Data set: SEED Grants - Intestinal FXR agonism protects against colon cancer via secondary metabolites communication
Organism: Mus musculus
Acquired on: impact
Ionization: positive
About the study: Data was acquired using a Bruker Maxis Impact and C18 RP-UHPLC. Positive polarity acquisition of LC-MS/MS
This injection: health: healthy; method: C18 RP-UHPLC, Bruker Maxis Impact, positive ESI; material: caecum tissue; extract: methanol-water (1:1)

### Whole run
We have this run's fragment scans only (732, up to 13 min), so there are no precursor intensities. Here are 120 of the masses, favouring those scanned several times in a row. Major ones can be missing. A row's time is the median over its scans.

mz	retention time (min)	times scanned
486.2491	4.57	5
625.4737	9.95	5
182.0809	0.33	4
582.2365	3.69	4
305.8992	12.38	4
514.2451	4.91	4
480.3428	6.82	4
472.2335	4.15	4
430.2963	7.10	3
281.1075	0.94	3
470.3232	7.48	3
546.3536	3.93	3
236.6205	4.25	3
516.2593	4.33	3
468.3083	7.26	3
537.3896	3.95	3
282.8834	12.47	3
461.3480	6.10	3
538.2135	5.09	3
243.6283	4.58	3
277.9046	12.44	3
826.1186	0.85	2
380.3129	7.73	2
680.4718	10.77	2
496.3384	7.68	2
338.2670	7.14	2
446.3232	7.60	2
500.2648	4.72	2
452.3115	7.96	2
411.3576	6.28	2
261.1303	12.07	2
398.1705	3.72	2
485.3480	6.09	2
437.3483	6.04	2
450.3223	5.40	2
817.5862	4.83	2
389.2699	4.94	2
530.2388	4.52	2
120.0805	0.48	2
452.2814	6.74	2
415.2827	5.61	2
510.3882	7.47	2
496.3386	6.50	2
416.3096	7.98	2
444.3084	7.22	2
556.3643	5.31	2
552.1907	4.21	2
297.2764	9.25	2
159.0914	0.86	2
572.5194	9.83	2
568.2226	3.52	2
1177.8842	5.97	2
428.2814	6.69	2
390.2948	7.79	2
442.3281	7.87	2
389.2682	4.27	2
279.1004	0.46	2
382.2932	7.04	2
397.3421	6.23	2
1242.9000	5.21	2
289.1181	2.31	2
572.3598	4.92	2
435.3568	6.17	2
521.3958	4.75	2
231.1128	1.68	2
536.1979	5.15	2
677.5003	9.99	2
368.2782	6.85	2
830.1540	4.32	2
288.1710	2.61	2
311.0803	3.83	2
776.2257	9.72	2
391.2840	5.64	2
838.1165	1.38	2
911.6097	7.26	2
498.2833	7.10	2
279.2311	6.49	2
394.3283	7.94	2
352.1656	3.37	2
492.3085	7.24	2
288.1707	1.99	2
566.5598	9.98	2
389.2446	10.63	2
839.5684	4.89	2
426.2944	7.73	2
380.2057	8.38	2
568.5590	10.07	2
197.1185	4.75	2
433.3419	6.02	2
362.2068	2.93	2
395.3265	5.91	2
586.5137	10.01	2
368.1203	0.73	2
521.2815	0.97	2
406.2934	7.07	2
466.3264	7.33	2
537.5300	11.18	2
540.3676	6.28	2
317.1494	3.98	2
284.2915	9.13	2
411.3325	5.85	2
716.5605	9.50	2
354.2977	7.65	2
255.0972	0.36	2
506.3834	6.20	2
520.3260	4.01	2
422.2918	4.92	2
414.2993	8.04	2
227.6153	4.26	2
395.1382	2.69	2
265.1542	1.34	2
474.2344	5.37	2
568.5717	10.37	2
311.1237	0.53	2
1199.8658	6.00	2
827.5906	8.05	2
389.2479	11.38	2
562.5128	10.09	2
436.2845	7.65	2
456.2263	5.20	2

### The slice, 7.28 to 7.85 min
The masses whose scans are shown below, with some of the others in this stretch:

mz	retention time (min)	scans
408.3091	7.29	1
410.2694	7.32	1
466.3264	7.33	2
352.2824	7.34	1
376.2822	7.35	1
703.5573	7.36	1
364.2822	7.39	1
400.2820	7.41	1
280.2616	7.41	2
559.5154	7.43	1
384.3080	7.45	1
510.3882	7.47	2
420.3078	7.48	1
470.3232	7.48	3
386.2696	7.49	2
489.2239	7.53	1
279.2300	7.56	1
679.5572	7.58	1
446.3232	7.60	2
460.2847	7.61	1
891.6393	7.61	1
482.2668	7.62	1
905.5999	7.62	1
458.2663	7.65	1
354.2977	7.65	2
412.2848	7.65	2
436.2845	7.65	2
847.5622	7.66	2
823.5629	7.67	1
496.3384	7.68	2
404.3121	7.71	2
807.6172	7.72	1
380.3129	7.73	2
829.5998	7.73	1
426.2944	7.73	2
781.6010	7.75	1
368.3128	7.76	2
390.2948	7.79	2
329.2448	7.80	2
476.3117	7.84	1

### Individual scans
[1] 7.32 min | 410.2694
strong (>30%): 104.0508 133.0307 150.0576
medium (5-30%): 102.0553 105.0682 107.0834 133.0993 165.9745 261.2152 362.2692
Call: Likely the lipid FA 18:3 amide of methionine (C23H39NO3S, [M+H]+).
Peak assignments:
- 102.0553 C4H8NO2+
- 105.0682 C8H9+
- 107.0834 C8H11+
- 133.0307 C5H9O2S+
- 133.0993 C10H13+
- 150.0576 C5H12NO2S+
- 362.2692 C22H36NO3+ (CH4S lost)

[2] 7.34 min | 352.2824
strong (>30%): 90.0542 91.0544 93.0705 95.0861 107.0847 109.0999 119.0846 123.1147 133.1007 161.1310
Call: Ion formula C21H38NO3+; adduct and structure open. Likely class: Carboxylic acids and derivatives.
Peak assignments:
- 90.0542 C3H8NO2+
- 91.0544 C7H7+
- 93.0705 C7H9+
- 95.0861 C7H11+
- 107.0847 C8H11+
- 109.0999 C8H13+
- 119.0846 C9H11+
- 123.1147 C9H15+
- 133.1007 C10H13+
- 161.1310 C12H17+

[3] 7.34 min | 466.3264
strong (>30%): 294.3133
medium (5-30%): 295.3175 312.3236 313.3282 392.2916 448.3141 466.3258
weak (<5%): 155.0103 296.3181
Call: C23H49NO6P+; most likely C23H48NO6P as [M+H]+. No structure assigned. Likely class: Glycerophospholipids.
Structure candidates for C23H48NO6P [M+H]+, most likely first:
- CCCCCCCCC=CCCCCCCCCNCCOP(=O)(O)OCC(O)CO (in silico), p=0.09
- not listed, p=0.91
Peak assignments:
- 155.0103 C3H8O5P+
- 294.3133 C20H40N+
- 312.3236 C20H42NO+
- 392.2916 C20H43NO4P+ (C3H6O2 lost)
- 448.3141 C23H47NO5P+ (H2O lost)
- 466.3258 C23H49NO6P+ precursor

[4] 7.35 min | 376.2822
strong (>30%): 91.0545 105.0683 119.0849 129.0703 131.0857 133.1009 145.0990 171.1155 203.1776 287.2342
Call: Ion formula C23H38NO3+; adduct and structure open. Likely class: Carboxylic acids and derivatives.
Peak assignments:
- 91.0545 C7H7+
- 105.0683 C8H9+
- 119.0849 C9H11+
- 129.0703 C10H9+
- 131.0857 C10H11+
- 133.1009 C10H13+
- 145.0990 C11H13+
- 171.1155 C13H15+
- 203.1776 C15H23+
- 287.2342 C20H31O+ (C3H7NO2 lost)

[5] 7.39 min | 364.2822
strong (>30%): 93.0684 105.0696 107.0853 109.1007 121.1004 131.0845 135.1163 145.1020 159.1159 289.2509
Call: Ion formula C22H38NO3+; adduct and structure open.
Peak assignments:
- 93.0684 C7H9+
- 105.0696 C8H9+
- 107.0853 C8H11+
- 109.1007 C8H13+
- 121.1004 C9H13+
- 131.0845 C10H11+
- 135.1163 C10H15+
- 145.1020 C11H13+
- 159.1159 C12H15+
- 289.2509 C20H33O+ (C2H5NO2 lost)

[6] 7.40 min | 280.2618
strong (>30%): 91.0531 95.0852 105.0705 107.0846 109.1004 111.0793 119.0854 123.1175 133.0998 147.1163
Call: A weak lead: FA 18:2 amide, C18H33NO, [M+H]+.
Peak assignments:
- 91.0531 C7H7+
- 95.0852 C7H11+
- 105.0705 C8H9+
- 107.0846 C8H11+
- 109.1004 C8H13+
- 111.0793 C7H11O+
- 119.0854 C9H11+
- 123.1175 C9H15+
- 133.0998 C10H13+
- 147.1163 C11H15+

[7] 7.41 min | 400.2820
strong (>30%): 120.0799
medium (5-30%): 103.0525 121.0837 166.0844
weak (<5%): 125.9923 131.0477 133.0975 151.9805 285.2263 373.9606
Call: C25H38NO3+; most likely C25H37NO3 as [M+H]+. No structure assigned. Likely class: Carboxylic acids and derivatives.
Peak assignments:
- 103.0525 C8H7+
- 120.0799 C8H10N+
- 131.0477 C9H7O+
- 166.0844 C9H12NO2+

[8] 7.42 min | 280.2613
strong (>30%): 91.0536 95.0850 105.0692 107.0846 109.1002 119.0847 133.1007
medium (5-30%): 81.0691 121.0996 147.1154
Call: Ion formula C18H34NO+; adduct and structure open.
Peak assignments:
- 81.0691 C6H9+
- 91.0536 C7H7+
- 95.0850 C7H11+
- 105.0692 C8H9+
- 107.0846 C8H11+
- 109.1002 C8H13+
- 119.0847 C9H11+
- 121.0996 C9H13+
- 133.1007 C10H13+
- 147.1154 C11H15+

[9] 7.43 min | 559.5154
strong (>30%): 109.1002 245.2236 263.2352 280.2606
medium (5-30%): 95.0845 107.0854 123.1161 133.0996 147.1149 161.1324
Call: Elutes with scan 6, and the two masses fit one molecule, C18H33NO, as [M+H]+ there and [2M+H]+ here. The ion is then C36H67N2O2+.
Peak assignments:
- 95.0845 C7H11+
- 107.0854 C8H11+
- 109.1002 C8H13+
- 123.1161 C9H15+
- 133.0996 C10H13+
- 147.1149 C11H15+
- 161.1324 C12H17+
- 263.2352 C18H31O+
- 280.2606 C18H34NO+

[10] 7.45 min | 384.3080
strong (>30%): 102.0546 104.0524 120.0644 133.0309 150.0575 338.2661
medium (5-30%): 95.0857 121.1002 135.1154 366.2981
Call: Ion formula C22H42NO4+; adduct and structure open. Likely class: Carboxylic acids and derivatives.
Peak assignments:
- 95.0857 C7H11+
- 102.0546 C4H8NO2+
- 120.0644 C4H10NO3+
- 121.1002 C9H13+
- 135.1154 C10H15+
- 338.2661 C20H36NO3+ (C2H6O lost)
- 366.2981 C22H40NO3+ (H2O lost)

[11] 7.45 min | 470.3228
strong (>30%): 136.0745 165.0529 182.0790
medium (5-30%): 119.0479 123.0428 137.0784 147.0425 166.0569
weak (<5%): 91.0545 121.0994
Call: Ion formula C29H44NO4+; adduct and structure open. Likely class: Carboxylic acids and derivatives.
Peak assignments:
- 119.0479 C8H7O+
- 123.0428 C7H7O2+
- 136.0745 C8H10NO+
- 147.0425 C9H7O2+
- 165.0529 C9H9O3+
- 182.0790 C9H12NO3+

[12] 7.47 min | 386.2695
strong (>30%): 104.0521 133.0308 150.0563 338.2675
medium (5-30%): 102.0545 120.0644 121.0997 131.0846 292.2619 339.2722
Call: Likely the lipid FA 16:1 amide of methionine (C21H39NO3S, [M+H]+).
Peak assignments:
- 102.0545 C4H8NO2+
- 104.0521 C4H10NS+
- 120.0644 C4H10NO3+
- 121.0997 C9H13+
- 131.0846 C10H11+
- 133.0308 C5H9O2S+
- 292.2619 C19H34NO+ (C2H6O2S lost)
- 338.2675 C20H36NO3+ (CH4S lost)

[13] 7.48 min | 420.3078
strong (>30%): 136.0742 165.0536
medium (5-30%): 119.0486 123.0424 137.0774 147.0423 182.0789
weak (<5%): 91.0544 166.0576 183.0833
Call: [M+H]+, C25H41NO4, CCCCCCCCCCCCCCCC(=O)NC(Cc1ccc(O)cc1)C(=O)O, Tyr-C16:0 [level 2] Branching and double-bond position are not determined by this spectrum. Belongs to Organic acids and derivatives / Carboxylic acids and derivatives.
Peak assignments:
- 91.0544 C7H7+
- 119.0486 C8H7O+
- 123.0424 C7H7O2+
- 136.0742 C8H10NO+
- 147.0423 C9H7O2+
- 165.0536 C9H9O3+
- 182.0789 C9H12NO3+

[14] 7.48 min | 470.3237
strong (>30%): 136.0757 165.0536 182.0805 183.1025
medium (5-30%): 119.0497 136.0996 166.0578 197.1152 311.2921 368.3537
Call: C29H44NO4+; most likely C29H43NO4 as [M+H]+. No structure assigned. Likely class: Carboxylic acids and derivatives.
Peak assignments:
- 119.0497 C8H7O+
- 136.0757 C8H10NO+
- 165.0536 C9H9O3+
- 182.0805 C9H12NO3+
- 183.1025 C10H15O3+
- 197.1152 C11H17O3+
- 311.2921 C20H39O2+

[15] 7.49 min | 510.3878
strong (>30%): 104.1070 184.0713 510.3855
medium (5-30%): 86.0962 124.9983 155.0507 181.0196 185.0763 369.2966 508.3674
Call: C26H57NO6P+; most likely C26H56NO6P as [M+H]+. No structure assigned. Likely class: Glycerophospholipids.
Peak assignments:
- 86.0962 C5H12N+
- 104.1070 C5H14NO+
- 124.9983 C2H6O4P+
- 184.0713 C5H15NO4P+
- 510.3855 C26H57NO6P+ precursor

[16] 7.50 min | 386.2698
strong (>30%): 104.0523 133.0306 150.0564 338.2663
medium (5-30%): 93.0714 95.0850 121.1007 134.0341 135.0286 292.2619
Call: Likely the lipid FA 16:1 amide of methionine (C21H39NO3S, [M+H]+).
Peak assignments:
- 93.0714 C7H9+
- 95.0850 C7H11+
- 104.0523 C4H10NS+
- 121.1007 C9H13+
- 133.0306 C5H9O2S+
- 150.0564 C5H12NO2S+
- 292.2619 C19H34NO+ (C2H6O2S lost)
- 338.2663 C20H36NO3+ (CH4S lost)

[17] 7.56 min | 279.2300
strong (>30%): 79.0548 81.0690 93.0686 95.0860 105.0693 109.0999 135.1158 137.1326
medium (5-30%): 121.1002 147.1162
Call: Level 3: C18H30O2 | [M+H]+ | FA 18:3 or isomer.
Peak assignments:
- 79.0548 C6H7+
- 81.0690 C6H9+
- 93.0686 C7H9+
- 95.0860 C7H11+
- 105.0693 C8H9+
- 109.0999 C8H13+
- 121.1002 C9H13+
- 135.1158 C10H15+
- 137.1326 C10H17+
- 147.1162 C11H15+

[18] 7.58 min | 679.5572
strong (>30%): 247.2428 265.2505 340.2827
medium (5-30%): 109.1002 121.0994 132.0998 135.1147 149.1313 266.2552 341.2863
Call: Ion formula C40H75N2O6+; adduct and structure open. Likely class: Carboxylic acids and derivatives.
Peak assignments:
- 109.1002 C8H13+
- 121.0994 C9H13+
- 132.0998 C6H14NO2+
- 135.1147 C10H15+
- 149.1313 C11H17+
- 247.2428 C18H31+
- 265.2505 C18H33O+
- 340.2827 C20H38NO3+

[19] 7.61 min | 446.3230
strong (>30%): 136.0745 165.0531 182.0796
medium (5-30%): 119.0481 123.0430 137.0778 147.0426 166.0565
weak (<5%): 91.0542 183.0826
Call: Ion formula C27H44NO4+; adduct and structure open. A better scan would help confirm this.
Peak assignments:
- 119.0481 C8H7O+
- 123.0430 C7H7O2+
- 136.0745 C8H10NO+
- 147.0426 C9H7O2+
- 165.0531 C9H9O3+
- 182.0796 C9H12NO3+

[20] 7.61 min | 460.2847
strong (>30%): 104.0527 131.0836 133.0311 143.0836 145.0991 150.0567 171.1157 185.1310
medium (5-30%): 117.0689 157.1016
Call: FA 22:6 amide of methionine, C27H41NO3S, [M+H]+ (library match).
Peak assignments:
- 104.0527 C4H10NS+
- 117.0689 C9H9+
- 131.0836 C10H11+
- 133.0311 C5H9O2S+
- 143.0836 C11H11+
- 145.0991 C11H13+
- 150.0567 C5H12NO2S+
- 157.1016 C12H13+
- 171.1157 C13H15+
- 185.1310 C14H17+

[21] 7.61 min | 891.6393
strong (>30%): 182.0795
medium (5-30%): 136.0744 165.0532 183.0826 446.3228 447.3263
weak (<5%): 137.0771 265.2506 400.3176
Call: Ion formula probably C54H87N2O8+. Another ion of the same compound would help confirm this.
Peak assignments:
- 136.0744 C8H10NO+
- 165.0532 C9H9O3+
- 182.0795 C9H12NO3+
- 400.3176 C26H42NO2+
- 446.3228 C27H44NO4+

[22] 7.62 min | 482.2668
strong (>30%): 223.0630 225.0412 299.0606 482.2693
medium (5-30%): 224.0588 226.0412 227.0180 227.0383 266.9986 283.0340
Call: Elutes with scan 20, and the two masses fit one molecule, C27H41NO3S, as [M+H]+ there and [M+Na]+ here. The ion is then C27H41NNaO3S+.
Peak assignments:
- 227.0180 C13H7O2S+
- 482.2693 C27H41NNaO3S+ precursor

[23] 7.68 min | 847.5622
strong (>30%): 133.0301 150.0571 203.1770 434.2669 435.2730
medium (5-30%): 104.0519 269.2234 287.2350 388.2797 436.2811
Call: Unassigned.

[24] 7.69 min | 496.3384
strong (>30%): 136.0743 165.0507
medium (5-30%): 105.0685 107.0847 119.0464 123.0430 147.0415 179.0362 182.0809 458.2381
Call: Ion formula probably C31H46NO4+. Likely class: Carboxylic acids and derivatives.
Peak assignments:
- 105.0685 C8H9+
- 107.0847 C8H11+
- 123.0430 C7H7O2+
- 136.0743 C8H10NO+
- 182.0809 C9H12NO3+

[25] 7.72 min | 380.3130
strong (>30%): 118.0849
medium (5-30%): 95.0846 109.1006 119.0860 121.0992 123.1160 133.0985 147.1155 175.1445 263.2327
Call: A weak lead: FA 18:2 amide of norvaline, C23H41NO3, [M+H]+.
Peak assignments:
- 95.0846 C7H11+
- 109.1006 C8H13+
- 118.0849 C5H12NO2+
- 121.0992 C9H13+
- 123.1160 C9H15+
- 147.1155 C11H15+

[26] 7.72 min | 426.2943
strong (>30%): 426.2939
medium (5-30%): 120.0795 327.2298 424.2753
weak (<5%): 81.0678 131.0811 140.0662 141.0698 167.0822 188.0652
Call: Ion formula C25H41NNaO3+; adduct and structure open. Likely class: Carboxylic acids and derivatives. Another ion of the same compound would help confirm this.
Peak assignments:
- 140.0662 C5H11NNaO2+
- 141.0698 C11H9+
- 426.2939 C25H41NNaO3+ precursor

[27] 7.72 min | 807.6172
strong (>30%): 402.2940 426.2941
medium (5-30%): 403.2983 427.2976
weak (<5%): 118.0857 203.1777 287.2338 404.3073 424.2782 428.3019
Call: Ion formula probably C50H83N2O6+. Another ion of the same compound would help confirm this.
Peak assignments:
- 118.0857 C5H12NO2+

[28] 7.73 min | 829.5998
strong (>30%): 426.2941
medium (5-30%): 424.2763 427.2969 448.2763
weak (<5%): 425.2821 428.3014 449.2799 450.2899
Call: C50H82N2NaO6+; most likely C25H41NO3 as [2M+Na]+. No structure assigned. Likely class: Carboxylic acids and derivatives. Another ion of the same compound would help confirm this.

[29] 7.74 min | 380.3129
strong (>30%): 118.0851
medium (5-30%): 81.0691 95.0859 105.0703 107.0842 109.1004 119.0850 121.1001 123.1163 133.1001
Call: A weak lead: FA 18:2 amide of norvaline, C23H41NO3, [M+H]+.
Peak assignments:
- 81.0691 C6H9+
- 95.0859 C7H11+
- 105.0703 C8H9+
- 107.0842 C8H11+
- 109.1004 C8H13+
- 118.0851 C5H12NO2+
- 119.0850 C9H11+
- 121.1001 C9H13+
- 123.1163 C9H15+
- 133.1001 C10H13+

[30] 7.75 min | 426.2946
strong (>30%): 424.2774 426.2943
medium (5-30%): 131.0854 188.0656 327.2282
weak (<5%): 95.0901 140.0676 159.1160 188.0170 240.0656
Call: Appears at about the same time as scan 28, and the two masses fit one molecule, C25H41NO3, as [2M+Na]+ there and [M+Na]+ here. That would make the ion C25H41NNaO3+.

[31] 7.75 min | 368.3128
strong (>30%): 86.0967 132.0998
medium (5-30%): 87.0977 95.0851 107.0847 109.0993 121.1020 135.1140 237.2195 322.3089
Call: Likely the lipid FA 16:1 amide of leucine (C22H41NO3, [M+H]+).
Peak assignments:
- 86.0967 C5H12N+
- 95.0851 C7H11+
- 107.0847 C8H11+
- 109.0993 C8H13+
- 121.1020 C9H13+
- 132.0998 C6H14NO2+
- 237.2195 C16H29O+
- 322.3089 C21H40NO+ (CH2O2 lost)

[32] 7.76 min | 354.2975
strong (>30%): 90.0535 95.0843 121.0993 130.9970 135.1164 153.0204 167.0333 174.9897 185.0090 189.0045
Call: Ion formula probably C21H40NO3+. Much of the strong signal is not assigned to this ion.

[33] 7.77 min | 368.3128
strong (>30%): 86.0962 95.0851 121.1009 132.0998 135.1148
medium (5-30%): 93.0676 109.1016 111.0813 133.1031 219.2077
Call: C22H42NO3+; most likely C22H41NO3 as [M+H]+. No structure assigned. Likely class: Carboxylic acids and derivatives. A better scan would help confirm this.
Peak assignments:
- 86.0962 C5H12N+
- 95.0851 C7H11+
- 109.1016 C8H13+
- 111.0813 C7H11O+
- 121.1009 C9H13+
- 132.0998 C6H14NO2+
- 135.1148 C10H15+
- 219.2077 C16H27+

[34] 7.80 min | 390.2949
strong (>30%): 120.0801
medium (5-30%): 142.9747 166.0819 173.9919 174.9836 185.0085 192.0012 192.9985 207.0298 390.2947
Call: Appears at about the same time as scan 31, and together they fit one molecule, C22H41NO3, as [M+H]+ there and [M+Na]+ here. Going by this scan only: Tentatively Phe-C15:0, CCCCCCCCCCCCCCC(=O)NC(Cc1ccccc1)C(=O)O or a related isomer (C24H39NO3, [M+H]+). A better scan would help confirm this.
Structure candidates for C24H39NO3 [M+H]+, most likely first:
- Phe-C15:0, CCCCCCCCCCCCCCC(=O)NC(Cc1ccccc1)C(=O)O, p=0.23
- methyl 3-phenyl-2-(tetradecanoylamino)propanoate, CCCCCCCCCCCCCC(=O)NC(Cc1ccccc1)C(=O)OC, p=0.04
- not listed, p=0.73
Peak assignments:
- 120.0801 C8H10N+
- 390.2947 C24H40NO3+ precursor

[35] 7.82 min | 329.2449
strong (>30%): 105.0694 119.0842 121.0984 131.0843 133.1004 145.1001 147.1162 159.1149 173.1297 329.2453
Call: Ion formula C22H33O2+; adduct and structure open. A better scan would help confirm this.
Peak assignments:
- 105.0694 C8H9+
- 119.0842 C9H11+
- 131.0843 C10H11+
- 133.1004 C10H13+
- 145.1001 C11H13+
- 147.1162 C11H15+
- 159.1149 C12H15+
- 329.2453 C22H33O2+ precursor

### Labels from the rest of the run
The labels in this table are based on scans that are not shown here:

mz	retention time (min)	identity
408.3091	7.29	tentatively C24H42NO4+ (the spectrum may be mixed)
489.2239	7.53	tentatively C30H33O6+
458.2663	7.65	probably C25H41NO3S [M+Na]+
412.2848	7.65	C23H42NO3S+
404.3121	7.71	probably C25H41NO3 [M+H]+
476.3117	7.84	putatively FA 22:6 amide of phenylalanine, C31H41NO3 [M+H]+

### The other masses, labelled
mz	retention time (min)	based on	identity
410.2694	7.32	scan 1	likely FA 18:3 amide of methionine, C23H39NO3S [M+H]+
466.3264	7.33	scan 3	probably C23H48NO6P [M+H]+
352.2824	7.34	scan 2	C21H38NO3+
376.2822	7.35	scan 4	C23H38NO3+
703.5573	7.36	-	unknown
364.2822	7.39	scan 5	C22H38NO3+
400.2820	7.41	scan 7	probably C25H37NO3 [M+H]+
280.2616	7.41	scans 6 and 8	tentatively FA 18:2 amide, C18H33NO [M+H]+
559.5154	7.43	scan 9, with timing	probably [2M+H]+ of the molecule that gives 280.2616 (tentatively FA 18:2 amide)
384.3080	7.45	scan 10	C22H42NO4+
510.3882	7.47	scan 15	probably C26H56NO6P [M+H]+
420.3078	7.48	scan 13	putatively Tyr-C16:0 or an isomer, C25H41NO4 [M+H]+
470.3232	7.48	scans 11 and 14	probably C29H43NO4 [M+H]+
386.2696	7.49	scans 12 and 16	likely FA 16:1 amide of methionine, C21H39NO3S [M+H]+
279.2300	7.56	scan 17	tentatively FA 18:3 or an isomer, C18H30O2 [M+H]+
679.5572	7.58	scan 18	C40H75N2O6+
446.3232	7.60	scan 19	probably C27H44NO4+
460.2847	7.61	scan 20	putatively FA 22:6 amide of methionine, C27H41NO3S [M+H]+
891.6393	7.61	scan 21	tentatively C54H87N2O8+
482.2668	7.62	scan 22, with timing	probably [M+Na]+ of the molecule that gives 460.2847 (putatively FA 22:6 amide of methionine)
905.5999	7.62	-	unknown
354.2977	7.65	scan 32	tentatively C21H40NO3+ (the spectrum may be mixed)
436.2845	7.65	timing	probably [M+H]+ of the molecule that gives 458.2663 (C25H41NO3S)
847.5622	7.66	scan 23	unknown
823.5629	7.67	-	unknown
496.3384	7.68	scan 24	tentatively C31H46NO4+
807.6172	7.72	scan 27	tentatively C50H83N2O6+
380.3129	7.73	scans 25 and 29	tentatively FA 18:2 amide of norvaline, C23H41NO3 [M+H]+
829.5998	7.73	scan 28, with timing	probably [2M+Na]+ of the molecule that gives 404.3121 (C25H41NO3)
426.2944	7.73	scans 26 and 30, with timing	probably [M+Na]+ of the molecule that gives 404.3121 (C25H41NO3)
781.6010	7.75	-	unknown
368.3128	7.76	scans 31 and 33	likely FA 16:1 amide of leucine, C22H41NO3 [M+H]+
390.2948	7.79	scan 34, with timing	tentatively Phe-C15:0 or an isomer, C24H39NO3 [M+H]+, though it may just be [M+Na]+ of the molecule that gives 368.3128 (likely FA 16:1 amide of leucine)
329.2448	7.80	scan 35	probably C22H33O2+

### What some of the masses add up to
- At 7.41 min, 2 masses probably come from one molecule, tentatively FA 18:2 amide (C18H33NO): 280.2616 [M+H]+ and 559.5154 [2M+H]+.
- At 7.61 min, 2 masses probably come from one molecule, putatively FA 22:6 amide of methionine (C27H41NO3S): 460.2847 [M+H]+ and 482.2668 [M+Na]+.
- At 7.65 min, 2 masses probably come from one molecule, C25H41NO3S: 458.2663 [M+Na]+ and 436.2845 [M+H]+.
- At 7.71 min, 3 masses probably come from one molecule, C25H41NO3: 404.3121 [M+H]+, 426.2944 [M+Na]+ and 829.5998 [2M+Na]+.